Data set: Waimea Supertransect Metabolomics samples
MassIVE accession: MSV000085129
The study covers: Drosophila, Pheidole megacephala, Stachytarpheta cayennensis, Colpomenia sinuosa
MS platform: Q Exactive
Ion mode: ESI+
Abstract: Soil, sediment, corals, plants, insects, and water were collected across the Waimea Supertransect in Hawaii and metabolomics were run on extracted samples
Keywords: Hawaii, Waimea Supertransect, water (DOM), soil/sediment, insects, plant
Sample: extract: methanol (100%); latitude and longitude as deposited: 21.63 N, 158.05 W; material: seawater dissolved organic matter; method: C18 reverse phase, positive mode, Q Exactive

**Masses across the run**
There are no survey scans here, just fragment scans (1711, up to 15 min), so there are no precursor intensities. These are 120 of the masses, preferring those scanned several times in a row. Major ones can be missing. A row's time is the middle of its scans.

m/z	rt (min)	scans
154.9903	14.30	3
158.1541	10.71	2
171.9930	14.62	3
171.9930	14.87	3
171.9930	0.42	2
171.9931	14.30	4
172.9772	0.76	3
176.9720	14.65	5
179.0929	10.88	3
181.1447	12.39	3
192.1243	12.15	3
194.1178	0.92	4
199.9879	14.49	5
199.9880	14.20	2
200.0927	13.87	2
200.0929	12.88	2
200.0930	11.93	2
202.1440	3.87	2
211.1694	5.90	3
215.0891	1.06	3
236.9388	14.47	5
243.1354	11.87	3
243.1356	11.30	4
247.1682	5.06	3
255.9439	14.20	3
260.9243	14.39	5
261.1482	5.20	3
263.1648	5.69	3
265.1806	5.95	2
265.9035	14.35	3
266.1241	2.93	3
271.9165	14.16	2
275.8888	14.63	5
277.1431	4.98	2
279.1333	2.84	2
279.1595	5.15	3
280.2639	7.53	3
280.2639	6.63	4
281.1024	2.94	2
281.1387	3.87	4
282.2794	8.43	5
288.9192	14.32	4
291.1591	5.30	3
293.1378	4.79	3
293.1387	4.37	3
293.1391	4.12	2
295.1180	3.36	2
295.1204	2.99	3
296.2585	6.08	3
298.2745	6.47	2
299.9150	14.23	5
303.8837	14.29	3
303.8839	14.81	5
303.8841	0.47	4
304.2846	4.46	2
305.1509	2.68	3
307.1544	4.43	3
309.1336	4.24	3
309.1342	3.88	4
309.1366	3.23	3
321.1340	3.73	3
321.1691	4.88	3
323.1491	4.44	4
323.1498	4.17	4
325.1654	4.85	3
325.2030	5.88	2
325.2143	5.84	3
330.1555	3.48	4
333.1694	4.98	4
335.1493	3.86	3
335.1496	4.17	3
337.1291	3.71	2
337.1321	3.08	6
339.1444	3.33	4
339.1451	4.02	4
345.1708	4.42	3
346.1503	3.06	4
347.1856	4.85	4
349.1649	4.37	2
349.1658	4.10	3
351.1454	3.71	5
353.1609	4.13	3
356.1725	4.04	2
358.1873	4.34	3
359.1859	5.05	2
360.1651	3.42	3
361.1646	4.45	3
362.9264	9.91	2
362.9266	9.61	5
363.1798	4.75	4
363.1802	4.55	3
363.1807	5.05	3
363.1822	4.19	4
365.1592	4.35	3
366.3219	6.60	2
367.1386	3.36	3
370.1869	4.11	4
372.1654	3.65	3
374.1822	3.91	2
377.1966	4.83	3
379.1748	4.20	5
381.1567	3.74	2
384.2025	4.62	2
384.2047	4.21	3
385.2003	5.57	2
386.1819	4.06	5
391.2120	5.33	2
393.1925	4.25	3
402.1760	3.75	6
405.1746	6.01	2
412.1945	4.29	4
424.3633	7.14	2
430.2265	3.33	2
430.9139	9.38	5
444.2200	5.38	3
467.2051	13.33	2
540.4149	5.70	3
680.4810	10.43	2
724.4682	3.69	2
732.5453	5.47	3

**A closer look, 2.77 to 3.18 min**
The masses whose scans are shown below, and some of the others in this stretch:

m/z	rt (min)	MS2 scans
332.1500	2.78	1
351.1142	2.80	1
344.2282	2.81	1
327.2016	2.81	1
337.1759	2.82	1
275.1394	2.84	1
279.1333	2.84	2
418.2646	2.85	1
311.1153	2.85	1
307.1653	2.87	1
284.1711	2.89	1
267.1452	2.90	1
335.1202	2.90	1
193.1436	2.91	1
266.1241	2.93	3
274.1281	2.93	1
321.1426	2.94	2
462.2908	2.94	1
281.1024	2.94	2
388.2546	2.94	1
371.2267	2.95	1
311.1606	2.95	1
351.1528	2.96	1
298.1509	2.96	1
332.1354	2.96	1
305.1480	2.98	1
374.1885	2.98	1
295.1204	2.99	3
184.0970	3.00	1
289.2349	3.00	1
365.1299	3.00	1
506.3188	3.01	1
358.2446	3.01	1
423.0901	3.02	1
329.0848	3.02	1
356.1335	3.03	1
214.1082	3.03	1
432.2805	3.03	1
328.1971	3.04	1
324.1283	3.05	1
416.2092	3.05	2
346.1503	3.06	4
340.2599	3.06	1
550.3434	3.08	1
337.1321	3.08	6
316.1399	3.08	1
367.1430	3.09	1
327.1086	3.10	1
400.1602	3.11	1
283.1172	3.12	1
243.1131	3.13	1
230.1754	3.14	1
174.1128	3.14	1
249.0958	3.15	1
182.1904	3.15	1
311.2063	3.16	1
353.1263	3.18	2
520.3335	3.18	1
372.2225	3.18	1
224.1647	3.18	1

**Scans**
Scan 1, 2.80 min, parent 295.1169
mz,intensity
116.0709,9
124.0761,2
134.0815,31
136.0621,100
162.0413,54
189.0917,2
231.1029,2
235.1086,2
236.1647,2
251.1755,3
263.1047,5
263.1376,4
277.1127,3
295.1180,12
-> Tentative composition C15H19O6+. A better scan would help confirm this. Some main peaks are unassigned, so the spectrum may be mixed.

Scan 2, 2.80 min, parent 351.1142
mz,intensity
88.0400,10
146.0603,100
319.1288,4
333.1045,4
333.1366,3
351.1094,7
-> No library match. Tentative formulas, best first: C20H16FN2O3+ 0.46; C17H17F2N2O4+ 0.39; C11H19N4O9+ 0.13. Small ions: 88.0400 C3H6NO2+.

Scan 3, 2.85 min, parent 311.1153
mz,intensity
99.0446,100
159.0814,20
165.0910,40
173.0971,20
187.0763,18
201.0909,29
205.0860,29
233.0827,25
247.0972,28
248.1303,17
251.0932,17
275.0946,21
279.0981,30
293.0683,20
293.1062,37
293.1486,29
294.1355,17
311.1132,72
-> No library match. Tentative formulas, best first: C15H20ClN2O3+ 0.21. Precursor loses H2O to 293.1062, 2 H2O to 275.0946. Small ions: 99.0446 C5H7O2+.

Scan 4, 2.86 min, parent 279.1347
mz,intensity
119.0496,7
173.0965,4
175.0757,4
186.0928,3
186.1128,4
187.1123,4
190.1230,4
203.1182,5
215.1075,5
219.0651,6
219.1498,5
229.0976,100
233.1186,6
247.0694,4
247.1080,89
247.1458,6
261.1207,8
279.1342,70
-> Tentative composition C14H19N2O4+. A better scan would help confirm this. (p = 0.75).
Peaks: m/z 119.0496 C8H7O+; m/z 175.0757 C11H11O2+; m/z 186.1128 C9H16NO3+; m/z 203.1182 C12H15N2O+; m/z 219.0651 C12H11O4+; m/z 229.0976 C13H13N2O2+; m/z 247.1080 C13H15N2O3+; m/z 279.1342 precursor

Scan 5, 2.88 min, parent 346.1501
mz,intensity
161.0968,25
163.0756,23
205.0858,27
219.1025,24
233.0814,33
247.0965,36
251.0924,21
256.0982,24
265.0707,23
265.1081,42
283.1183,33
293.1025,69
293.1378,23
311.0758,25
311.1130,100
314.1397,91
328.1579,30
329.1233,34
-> Ion formula C15H24NO8+; adduct and structure open. (p = 0.98).
Peaks: m/z 161.0968 C11H13O+; m/z 163.0756 C10H11O2+; m/z 205.0858 C12H13O3+; m/z 219.1025 C13H15O3+; m/z 233.0814 C13H13O4+; m/z 247.0965 C14H15O4+; m/z 251.0924 C13H15O5+; m/z 256.0982 C15H14NO3+; m/z 265.0707 C13H13O6+; m/z 265.1081 C14H17O5+; m/z 283.1183 C14H19O6+; m/z 293.1025 C15H17O6+; m/z 311.1130 C15H19O7+; m/z 329.1233 C15H21O8+

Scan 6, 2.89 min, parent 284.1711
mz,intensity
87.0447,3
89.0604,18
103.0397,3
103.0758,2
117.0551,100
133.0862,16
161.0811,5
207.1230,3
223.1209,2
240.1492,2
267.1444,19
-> [M+NH4]+ of C11H22O7; best candidate, uncertain: COC(=O)COCCOCCOCCOCCO. (p = 0.69).
Peaks: m/z 89.0604 C4H9O2+; m/z 117.0551 C5H9O3+; m/z 133.0862 C6H13O3+; m/z 267.1444 C11H23O7+
Ranked candidates for C11H22O7 [M+NH4]+: COC(=O)COCCOCCOCCOCCO (69%); none of these (31%)

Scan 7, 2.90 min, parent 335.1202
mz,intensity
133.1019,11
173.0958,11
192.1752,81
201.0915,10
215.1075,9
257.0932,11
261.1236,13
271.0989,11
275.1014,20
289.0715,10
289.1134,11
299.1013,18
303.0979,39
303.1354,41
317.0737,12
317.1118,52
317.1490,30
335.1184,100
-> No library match. No formula scored well. Precursor loses H2O to 317.1118. Small ions: 133.1019 C10H13+.

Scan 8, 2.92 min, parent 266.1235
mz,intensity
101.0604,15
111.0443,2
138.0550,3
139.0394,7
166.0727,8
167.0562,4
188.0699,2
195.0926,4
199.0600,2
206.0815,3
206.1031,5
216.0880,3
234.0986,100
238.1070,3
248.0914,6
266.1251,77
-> Ion C11H16N5O3+, likely [M+H]+ of C11H15N5O3; structure open. (p = 0.90).
Peaks: m/z 101.0604 C5H9O2+; m/z 139.0394 C7H7O3+; m/z 166.0727 C6H8N5O+; m/z 234.0986 C10H12N5O2+; m/z 266.1251 precursor

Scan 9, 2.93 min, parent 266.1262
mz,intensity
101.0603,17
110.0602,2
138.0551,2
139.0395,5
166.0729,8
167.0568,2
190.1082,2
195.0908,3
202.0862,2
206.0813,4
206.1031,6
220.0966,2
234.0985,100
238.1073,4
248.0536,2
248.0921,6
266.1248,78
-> Ion C11H16N5O3+, likely [M+H]+ of C11H15N5O3; structure open. (p = 0.89).
Peaks: m/z 101.0603 C5H9O2+; m/z 139.0395 C7H7O3+; m/z 166.0729 C6H8N5O+; m/z 234.0985 C10H12N5O2+; m/z 266.1248 precursor

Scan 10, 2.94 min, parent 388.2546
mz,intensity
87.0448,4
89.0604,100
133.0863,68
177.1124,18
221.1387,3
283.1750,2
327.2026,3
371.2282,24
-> C16H34O9, seen as [M+NH4]+; assigned to Octaethylene glycol, OCCOCCOCCOCCOCCOCCOCCOCCO. (p = 0.91).
Peaks: m/z 87.0448 C4H7O2+; m/z 89.0604 C4H9O2+; m/z 133.0863 C6H13O3+; m/z 177.1124 C8H17O4+; m/z 371.2282 C16H35O9+
Ranked candidates for C16H34O9 [M+NH4]+: Octaethylene glycol, OCCOCCOCCOCCOCCOCCOCCOCCO (91%); none of these (9%)

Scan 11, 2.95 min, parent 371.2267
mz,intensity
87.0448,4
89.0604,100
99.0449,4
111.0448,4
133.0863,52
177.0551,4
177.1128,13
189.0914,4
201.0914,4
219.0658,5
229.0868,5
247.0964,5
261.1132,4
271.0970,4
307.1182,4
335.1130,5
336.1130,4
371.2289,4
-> Comes out with scan 10, and together they fit one molecule, C16H34O9, as [M+NH4]+ there and [M+H]+ here. That would make the ion C16H35O9+.
Peaks: m/z 87.0448 C4H7O2+; m/z 89.0604 C4H9O2+; m/z 99.0449 C5H7O2+; m/z 111.0448 C6H7O2+; m/z 133.0863 C6H13O3+; m/z 177.0551 C10H9O3+; m/z 177.1128 C8H17O4+; m/z 371.2289 precursor

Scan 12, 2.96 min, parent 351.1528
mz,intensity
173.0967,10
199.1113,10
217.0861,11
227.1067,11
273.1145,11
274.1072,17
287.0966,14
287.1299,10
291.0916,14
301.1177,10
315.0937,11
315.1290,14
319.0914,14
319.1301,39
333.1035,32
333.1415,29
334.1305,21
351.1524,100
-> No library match. No formula scored well.

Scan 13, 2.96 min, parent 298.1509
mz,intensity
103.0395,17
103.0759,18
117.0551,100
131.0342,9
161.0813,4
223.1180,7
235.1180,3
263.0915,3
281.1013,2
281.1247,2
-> [M+NH4]+ of C11H20O8; best candidate, uncertain: COC(=O)COCCOCCOCCOCC(=O)O. (p = 0.57).
Peaks: m/z 103.0395 C4H7O3+; m/z 103.0759 C5H11O2+; m/z 117.0551 C5H9O3+; m/z 131.0342 C5H7O4+; m/z 161.0813 C7H13O4+; m/z 223.1180 C9H19O6+
Ranked candidates for C11H20O8 [M+NH4]+: COC(=O)COCCOCCOCCOCC(=O)O (57%); none of these (43%)

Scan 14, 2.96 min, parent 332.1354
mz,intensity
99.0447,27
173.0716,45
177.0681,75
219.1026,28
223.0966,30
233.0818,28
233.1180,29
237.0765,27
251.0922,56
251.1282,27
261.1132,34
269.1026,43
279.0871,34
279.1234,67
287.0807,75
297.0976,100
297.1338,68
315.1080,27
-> Ion C14H22NO8+, likely [M+NH4]+ of C14H18O8; structure open. A better scan would help confirm this. (p = 0.91).
Peaks: m/z 99.0447 C5H7O2+; m/z 219.1026 C13H15O3+; m/z 223.0966 C12H15O4+; m/z 233.0818 C13H13O4+; m/z 237.0765 C12H13O5+; m/z 251.0922 C13H15O5+; m/z 269.1026 C13H17O6+; m/z 279.0871 C14H15O6+; m/z 297.0976 C14H17O7+; m/z 315.1080 C14H19O8+

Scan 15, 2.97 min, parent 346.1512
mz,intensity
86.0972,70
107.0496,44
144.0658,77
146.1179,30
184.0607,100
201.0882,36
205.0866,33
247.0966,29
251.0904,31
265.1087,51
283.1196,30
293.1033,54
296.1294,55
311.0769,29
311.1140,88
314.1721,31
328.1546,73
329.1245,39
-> Ion formula C15H24NO8+; adduct and structure open. (p = 0.95).
Peaks: m/z 107.0496 C7H7O+; m/z 184.0607 C8H10NO4+; m/z 205.0866 C12H13O3+; m/z 247.0966 C14H15O4+; m/z 265.1087 C14H17O5+; m/z 283.1196 C14H19O6+; m/z 293.1033 C15H17O6+; m/z 311.1140 C15H19O7+; m/z 329.1245 C15H21O8+

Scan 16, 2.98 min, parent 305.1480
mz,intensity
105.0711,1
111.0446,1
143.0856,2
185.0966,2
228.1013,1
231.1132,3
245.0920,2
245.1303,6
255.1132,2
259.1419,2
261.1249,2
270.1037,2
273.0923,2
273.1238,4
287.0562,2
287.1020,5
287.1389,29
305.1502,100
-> Tentative composition C16H21N2O4+. A better scan would help confirm this. (p = 0.74).
Peaks: m/z 105.0711 C8H9+; m/z 111.0446 C6H7O2+; m/z 143.0856 C11H11+; m/z 185.0966 C13H13O+; m/z 231.1132 C13H15N2O2+; m/z 245.0920 C13H13N2O3+; m/z 245.1303 C14H17N2O2+; m/z 255.1132 C15H15N2O2+; m/z 261.1249 C14H17N2O3+; m/z 273.1238 C15H17N2O3+; m/z 287.1389 C16H19N2O3+; m/z 305.1502 precursor

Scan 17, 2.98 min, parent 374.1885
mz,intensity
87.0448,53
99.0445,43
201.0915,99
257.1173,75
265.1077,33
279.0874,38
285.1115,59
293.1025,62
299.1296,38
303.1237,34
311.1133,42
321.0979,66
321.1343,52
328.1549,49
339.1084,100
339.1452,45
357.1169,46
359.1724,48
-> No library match. No formula scored well. Small ions: 99.0445 C5H7O2+, 87.0448 C4H7O2+.

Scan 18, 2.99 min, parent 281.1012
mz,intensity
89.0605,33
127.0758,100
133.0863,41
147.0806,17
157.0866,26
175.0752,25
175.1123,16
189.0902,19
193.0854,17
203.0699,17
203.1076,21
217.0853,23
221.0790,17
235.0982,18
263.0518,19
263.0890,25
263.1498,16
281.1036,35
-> Tentative composition C14H17O6+. A better scan would help confirm this. (p = 0.78).
Peaks: m/z 89.0605 C4H9O2+; m/z 127.0758 C7H11O2+; m/z 133.0863 C6H13O3+; m/z 147.0806 C10H11O+; m/z 157.0866 C8H13O3+; m/z 175.0752 C11H11O2+; m/z 175.1123 C12H15O+; m/z 203.1076 C13H15O2+; m/z 235.0982 C13H15O4+; m/z 281.1036 precursor

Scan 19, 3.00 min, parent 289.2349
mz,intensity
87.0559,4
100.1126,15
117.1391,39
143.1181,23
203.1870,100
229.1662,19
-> Ion C12H29N6O2+, likely [M+H]+ of C12H28N6O2; structure open. (p = 0.71).
Peaks: m/z 100.1126 C6H14N+; m/z 117.1391 C6H17N2+; m/z 143.1181 C7H15N2O+; m/z 203.1870 C9H23N4O+; m/z 229.1662 C10H21N4O2+
Ranked candidates for C12H28N6O2 [M+H]+: CN(C)NC(=O)NCCCCCCNC(=O)NN(C)C (42%); NCCNC(=O)NCCCCCCNC(=O)NCCN (20%); none of these (38%)

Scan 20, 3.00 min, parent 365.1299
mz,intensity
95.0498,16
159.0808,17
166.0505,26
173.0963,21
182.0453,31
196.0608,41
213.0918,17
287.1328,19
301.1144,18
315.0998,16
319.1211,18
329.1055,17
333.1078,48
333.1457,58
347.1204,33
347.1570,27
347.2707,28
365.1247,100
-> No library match. No formula scored well. Precursor loses H2O to 347.1204, CH2O2 + H2O to 301.1144. Small ions: 95.0498 C6H7O+.

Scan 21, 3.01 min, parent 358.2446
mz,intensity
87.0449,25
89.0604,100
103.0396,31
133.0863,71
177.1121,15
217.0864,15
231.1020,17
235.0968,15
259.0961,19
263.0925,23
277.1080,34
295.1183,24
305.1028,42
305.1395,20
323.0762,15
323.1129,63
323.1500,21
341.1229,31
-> Ion C15H36NO8+, likely [M+NH4]+ of C15H32O8; structure open. Some main peaks are unassigned, so the spectrum may be mixed.

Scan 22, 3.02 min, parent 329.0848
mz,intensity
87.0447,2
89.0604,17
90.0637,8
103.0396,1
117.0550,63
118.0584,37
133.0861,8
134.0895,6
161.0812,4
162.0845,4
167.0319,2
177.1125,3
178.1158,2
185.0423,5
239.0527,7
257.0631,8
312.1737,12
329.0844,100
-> Ion C12H18NaO9+, likely [M+Na]+ of C12H18O9; structure open. (p = 0.77).
Peaks: m/z 89.0604 C4H9O2+; m/z 117.0550 C5H9O3+; m/z 133.0861 C6H13O3+; m/z 161.0812 C7H13O4+; m/z 177.1125 C8H17O4+; m/z 185.0423 C6H10NaO5+; m/z 239.0527 C9H12NaO6+; m/z 257.0631 C9H14NaO7+; m/z 329.0844 precursor
Ranked candidates for C12H18O9 [M+Na]+: CC(O)C(=O)OC(C)C(=O)OC(C)C(=O)OC(C)C(=O)O (26%); CC(OC(=O)C(C)OC(C)C(=O)OC(C)C(=O)O)C(=O)O (4%); C=CC(=O)OOCC(O)COCC(O)COOC(=O)C=C (4%); none of these (66%)

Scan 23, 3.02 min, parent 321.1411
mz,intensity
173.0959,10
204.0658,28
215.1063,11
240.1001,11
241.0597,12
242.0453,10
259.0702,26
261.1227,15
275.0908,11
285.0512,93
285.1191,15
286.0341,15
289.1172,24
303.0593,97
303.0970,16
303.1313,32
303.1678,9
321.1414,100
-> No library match. No formula scored well. Precursor loses H2O to 303.1313.

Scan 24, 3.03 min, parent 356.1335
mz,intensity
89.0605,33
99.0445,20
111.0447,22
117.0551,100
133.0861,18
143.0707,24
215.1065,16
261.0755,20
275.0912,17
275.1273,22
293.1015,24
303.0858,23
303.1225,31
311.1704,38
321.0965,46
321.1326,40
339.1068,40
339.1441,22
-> Tentative composition C16H22NO8+. (p = 0.60).
Peaks: m/z 89.0605 C4H9O2+; m/z 99.0445 C5H7O2+; m/z 111.0447 C6H7O2+; m/z 117.0551 C5H9O3+; m/z 133.0861 C6H13O3+; m/z 143.0707 C7H11O3+; m/z 215.1065 C14H15O2+; m/z 261.0755 C14H13O5+; m/z 275.0912 C15H15O5+

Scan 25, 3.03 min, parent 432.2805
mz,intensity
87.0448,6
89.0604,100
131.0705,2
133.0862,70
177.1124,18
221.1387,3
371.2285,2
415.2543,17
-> [M+NH4]+ of C18H38O10, probably Nonaethylene glycol, OCCOCCOCCOCCOCCOCCOCCOCCOCCO. (p = 0.88).
Peaks: m/z 87.0448 C4H7O2+; m/z 89.0604 C4H9O2+; m/z 133.0862 C6H13O3+; m/z 177.1124 C8H17O4+; m/z 415.2543 C18H39O10+
Ranked candidates for C18H38O10 [M+NH4]+: Nonaethylene glycol, OCCOCCOCCOCCOCCOCCOCCOCCOCCO (88%); none of these (12%)

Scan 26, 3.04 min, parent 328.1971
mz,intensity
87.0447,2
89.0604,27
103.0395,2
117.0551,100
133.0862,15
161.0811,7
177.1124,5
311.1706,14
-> [M+NH4]+ of C13H26O8, probably COC(=O)COCCOCCOCCOCCOCCO. (p = 0.73). Likely class: Carboxylic acids and derivatives.
Peaks: m/z 89.0604 C4H9O2+; m/z 117.0551 C5H9O3+; m/z 133.0862 C6H13O3+; m/z 161.0811 C7H13O4+; m/z 177.1124 C8H17O4+; m/z 311.1706 C13H27O8+
Ranked candidates for C13H26O8 [M+NH4]+: COC(=O)COCCOCCOCCOCCOCCO (73%); none of these (27%)

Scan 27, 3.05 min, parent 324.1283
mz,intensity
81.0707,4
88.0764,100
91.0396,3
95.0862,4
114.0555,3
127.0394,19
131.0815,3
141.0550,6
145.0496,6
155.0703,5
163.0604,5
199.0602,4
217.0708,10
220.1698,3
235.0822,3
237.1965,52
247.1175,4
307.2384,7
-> Elutes with scan 22, and together they fit one molecule, C12H18O9, as [M+Na]+ there and [M+NH4]+ here. So this ion is probably C12H22NO9+.
Peaks: m/z 81.0707 C6H9+; m/z 127.0394 C6H7O3+; m/z 141.0550 C7H9O3+; m/z 145.0496 C6H9O4+; m/z 155.0703 C8H11O3+; m/z 163.0604 C6H11O5+; m/z 217.0708 C9H13O6+; m/z 247.1175 C11H19O6+

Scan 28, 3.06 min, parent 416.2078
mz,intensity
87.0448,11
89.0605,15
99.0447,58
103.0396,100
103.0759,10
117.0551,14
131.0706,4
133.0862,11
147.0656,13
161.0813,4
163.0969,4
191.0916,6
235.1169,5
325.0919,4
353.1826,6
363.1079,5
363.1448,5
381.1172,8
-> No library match. Tentative formulas, best first: C23H30NO6+ 0.63. If C23H30NO6+: fragment formulas: 191.0916 C8H15O5+, 163.0969 C7H15O4+, 161.0813 C7H13O4+, 147.0656 C6H11O4+, 117.0551 C5H9O3+, 103.0759 C5H11O2+, 103.0396 C4H7O3+, 99.0447 C5H7O2+, 87.0448 C4H7O2+.

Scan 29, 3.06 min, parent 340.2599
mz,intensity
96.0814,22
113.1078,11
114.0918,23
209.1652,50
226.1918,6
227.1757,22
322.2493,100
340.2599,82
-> [M+H]+ of C18H33N3O3, probably O=C1CCCCCNC(=O)CCCCCNC(=O)CCCCCN1. (p = 0.75).
Peaks: m/z 96.0814 C6H10N+; m/z 113.1078 C6H13N2+; m/z 114.0918 C6H12NO+; m/z 209.1652 C12H21N2O+; m/z 226.1918 C12H24N3O+; m/z 227.1757 C12H23N2O2+; m/z 322.2493 C18H32N3O2+; m/z 340.2599 precursor
Ranked candidates for C18H33N3O3 [M+H]+: O=C1CCCCCNC(=O)CCCCCNC(=O)CCCCCN1 (75%); none of these (25%)

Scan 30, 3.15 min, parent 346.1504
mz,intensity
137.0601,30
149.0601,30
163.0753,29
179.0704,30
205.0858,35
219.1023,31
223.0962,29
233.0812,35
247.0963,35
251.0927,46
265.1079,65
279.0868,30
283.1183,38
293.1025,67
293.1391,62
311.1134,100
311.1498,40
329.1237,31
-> Ion C15H24NO8+, likely [M+NH4]+ of C15H20O8; structure open. (p = 0.94).
Peaks: m/z 137.0601 C8H9O2+; m/z 149.0601 C9H9O2+; m/z 163.0753 C10H11O2+; m/z 179.0704 C10H11O3+; m/z 205.0858 C12H13O3+; m/z 219.1023 C13H15O3+; m/z 233.0812 C13H13O4+; m/z 247.0963 C14H15O4+; m/z 251.0927 C13H15O5+; m/z 265.1079 C14H17O5+; m/z 279.0868 C14H15O6+; m/z 283.1183 C14H19O6+; m/z 293.1025 C15H17O6+; m/z 311.1134 C15H19O7+; m/z 329.1237 C15H21O8+

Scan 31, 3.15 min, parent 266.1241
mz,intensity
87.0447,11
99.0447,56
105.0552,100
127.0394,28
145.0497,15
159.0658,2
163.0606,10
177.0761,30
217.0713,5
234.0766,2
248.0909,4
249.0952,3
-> Ion C10H20NO7+, likely [M+NH4]+ of C10H16O7; structure open. (p = 0.99).
Peaks: m/z 87.0447 C4H7O2+; m/z 99.0447 C5H7O2+; m/z 105.0552 C4H9O3+; m/z 127.0394 C6H7O3+; m/z 145.0497 C6H9O4+; m/z 163.0606 C6H11O5+; m/z 177.0761 C7H13O5+; m/z 217.0713 C9H13O6+
Ranked candidates for C10H16O7 [M+NH4]+: COC(=O)C(C)OC(=O)C(C)OC(=O)C(C)O (36%); CC(O)CC(=O)OC(C)C(=O)OC(C)C(=O)O (5%); none of these (59%)

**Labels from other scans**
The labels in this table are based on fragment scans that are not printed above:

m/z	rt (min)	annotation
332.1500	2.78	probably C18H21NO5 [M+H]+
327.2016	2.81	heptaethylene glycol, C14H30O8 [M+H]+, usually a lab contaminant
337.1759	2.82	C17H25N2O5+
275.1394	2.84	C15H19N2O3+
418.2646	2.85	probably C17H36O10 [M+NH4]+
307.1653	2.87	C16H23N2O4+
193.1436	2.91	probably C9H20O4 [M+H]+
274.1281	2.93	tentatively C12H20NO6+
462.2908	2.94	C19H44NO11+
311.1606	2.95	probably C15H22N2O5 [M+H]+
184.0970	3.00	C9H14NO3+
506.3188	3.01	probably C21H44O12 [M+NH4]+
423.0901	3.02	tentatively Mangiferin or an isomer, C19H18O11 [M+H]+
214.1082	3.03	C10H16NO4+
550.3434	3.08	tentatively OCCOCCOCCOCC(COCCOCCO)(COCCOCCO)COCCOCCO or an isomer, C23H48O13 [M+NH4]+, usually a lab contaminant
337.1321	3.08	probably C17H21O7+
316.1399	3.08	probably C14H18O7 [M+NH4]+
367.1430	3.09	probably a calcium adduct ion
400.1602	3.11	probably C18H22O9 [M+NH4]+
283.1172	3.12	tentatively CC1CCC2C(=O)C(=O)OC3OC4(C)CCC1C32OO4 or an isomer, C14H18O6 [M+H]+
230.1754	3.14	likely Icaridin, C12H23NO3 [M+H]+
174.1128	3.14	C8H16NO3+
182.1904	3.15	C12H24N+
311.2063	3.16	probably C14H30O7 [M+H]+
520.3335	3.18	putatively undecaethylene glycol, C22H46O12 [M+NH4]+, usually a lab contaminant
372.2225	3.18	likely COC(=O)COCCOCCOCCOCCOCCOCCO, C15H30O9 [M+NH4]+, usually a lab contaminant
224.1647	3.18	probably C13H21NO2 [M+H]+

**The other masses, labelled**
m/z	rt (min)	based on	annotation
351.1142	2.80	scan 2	unlabelled
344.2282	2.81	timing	probably [M+NH4]+ of the molecule that gives 327.2016 (heptaethylene glycol), usually a lab contaminant
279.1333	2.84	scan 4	tentatively C14H19N2O4+
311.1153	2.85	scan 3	unlabelled
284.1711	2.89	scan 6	tentatively COC(=O)COCCOCCOCCOCCO, C11H22O7 [M+NH4]+, usually a lab contaminant
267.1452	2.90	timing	probably [M+H]+ of the molecule that gives 284.1711 (tentatively COC(=O)COCCOCCOCCOCCO), usually a lab contaminant
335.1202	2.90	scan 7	unlabelled
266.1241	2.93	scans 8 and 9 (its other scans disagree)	probably C11H15N5O3 [M+H]+
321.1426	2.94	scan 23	unlabelled
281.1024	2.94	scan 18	tentatively C14H17O6+
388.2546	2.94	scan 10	Octaethylene glycol, C16H34O9 [M+NH4]+, usually a lab contaminant
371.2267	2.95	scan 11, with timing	probably [M+H]+ of the molecule that gives 388.2546 (Octaethylene glycol), usually a lab contaminant
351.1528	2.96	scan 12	unlabelled
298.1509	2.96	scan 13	tentatively COC(=O)COCCOCCOCCOCC(=O)O, C11H20O8 [M+NH4]+, usually a lab contaminant
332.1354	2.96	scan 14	probably C14H18O8 [M+NH4]+
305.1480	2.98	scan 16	tentatively C16H21N2O4+
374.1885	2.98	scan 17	unlabelled
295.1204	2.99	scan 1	tentatively C15H19O6+ (the spectrum may be mixed)
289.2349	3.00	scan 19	probably C12H28N6O2 [M+H]+
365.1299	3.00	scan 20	unlabelled
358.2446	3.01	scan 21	probably C15H32O8 [M+NH4]+ (the spectrum may be mixed)
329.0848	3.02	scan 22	probably C12H18O9 [M+Na]+
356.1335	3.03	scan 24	tentatively C16H22NO8+
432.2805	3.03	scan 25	likely Nonaethylene glycol, C18H38O10 [M+NH4]+, usually a lab contaminant
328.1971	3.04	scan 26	likely COC(=O)COCCOCCOCCOCCOCCO, C13H26O8 [M+NH4]+, usually a lab contaminant
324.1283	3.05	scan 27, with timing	probably [M+NH4]+ of the molecule that gives 329.0848 (C12H18O9)
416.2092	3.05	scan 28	unlabelled
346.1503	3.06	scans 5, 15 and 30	probably C15H20O8 [M+NH4]+
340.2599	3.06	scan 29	likely O=C1CCCCCNC(=O)CCCCCNC(=O)CCCCCN1, C18H33N3O3 [M+H]+, usually a lab contaminant
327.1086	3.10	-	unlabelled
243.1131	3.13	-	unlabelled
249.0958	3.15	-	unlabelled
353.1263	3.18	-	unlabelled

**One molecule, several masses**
- At 2.81 min, 2 masses probably come from one molecule, heptaethylene glycol (C14H30O8), usually a lab contaminant: 327.2016 [M+H]+ and 344.2282 [M+NH4]+.
- At 2.89 min, 2 masses probably come from one molecule, tentatively COC(=O)COCCOCCOCCOCCO (C11H22O7), usually a lab contaminant: 284.1711 [M+NH4]+ and 267.1452 [M+H]+.
- At 2.94 min, 2 masses probably come from one molecule, Octaethylene glycol (C16H34O9), usually a lab contaminant: 388.2546 [M+NH4]+ and 371.2267 [M+H]+.
- At 3.02 min, 2 masses probably come from one molecule, C12H18O9: 329.0848 [M+Na]+ and 324.1283 [M+NH4]+.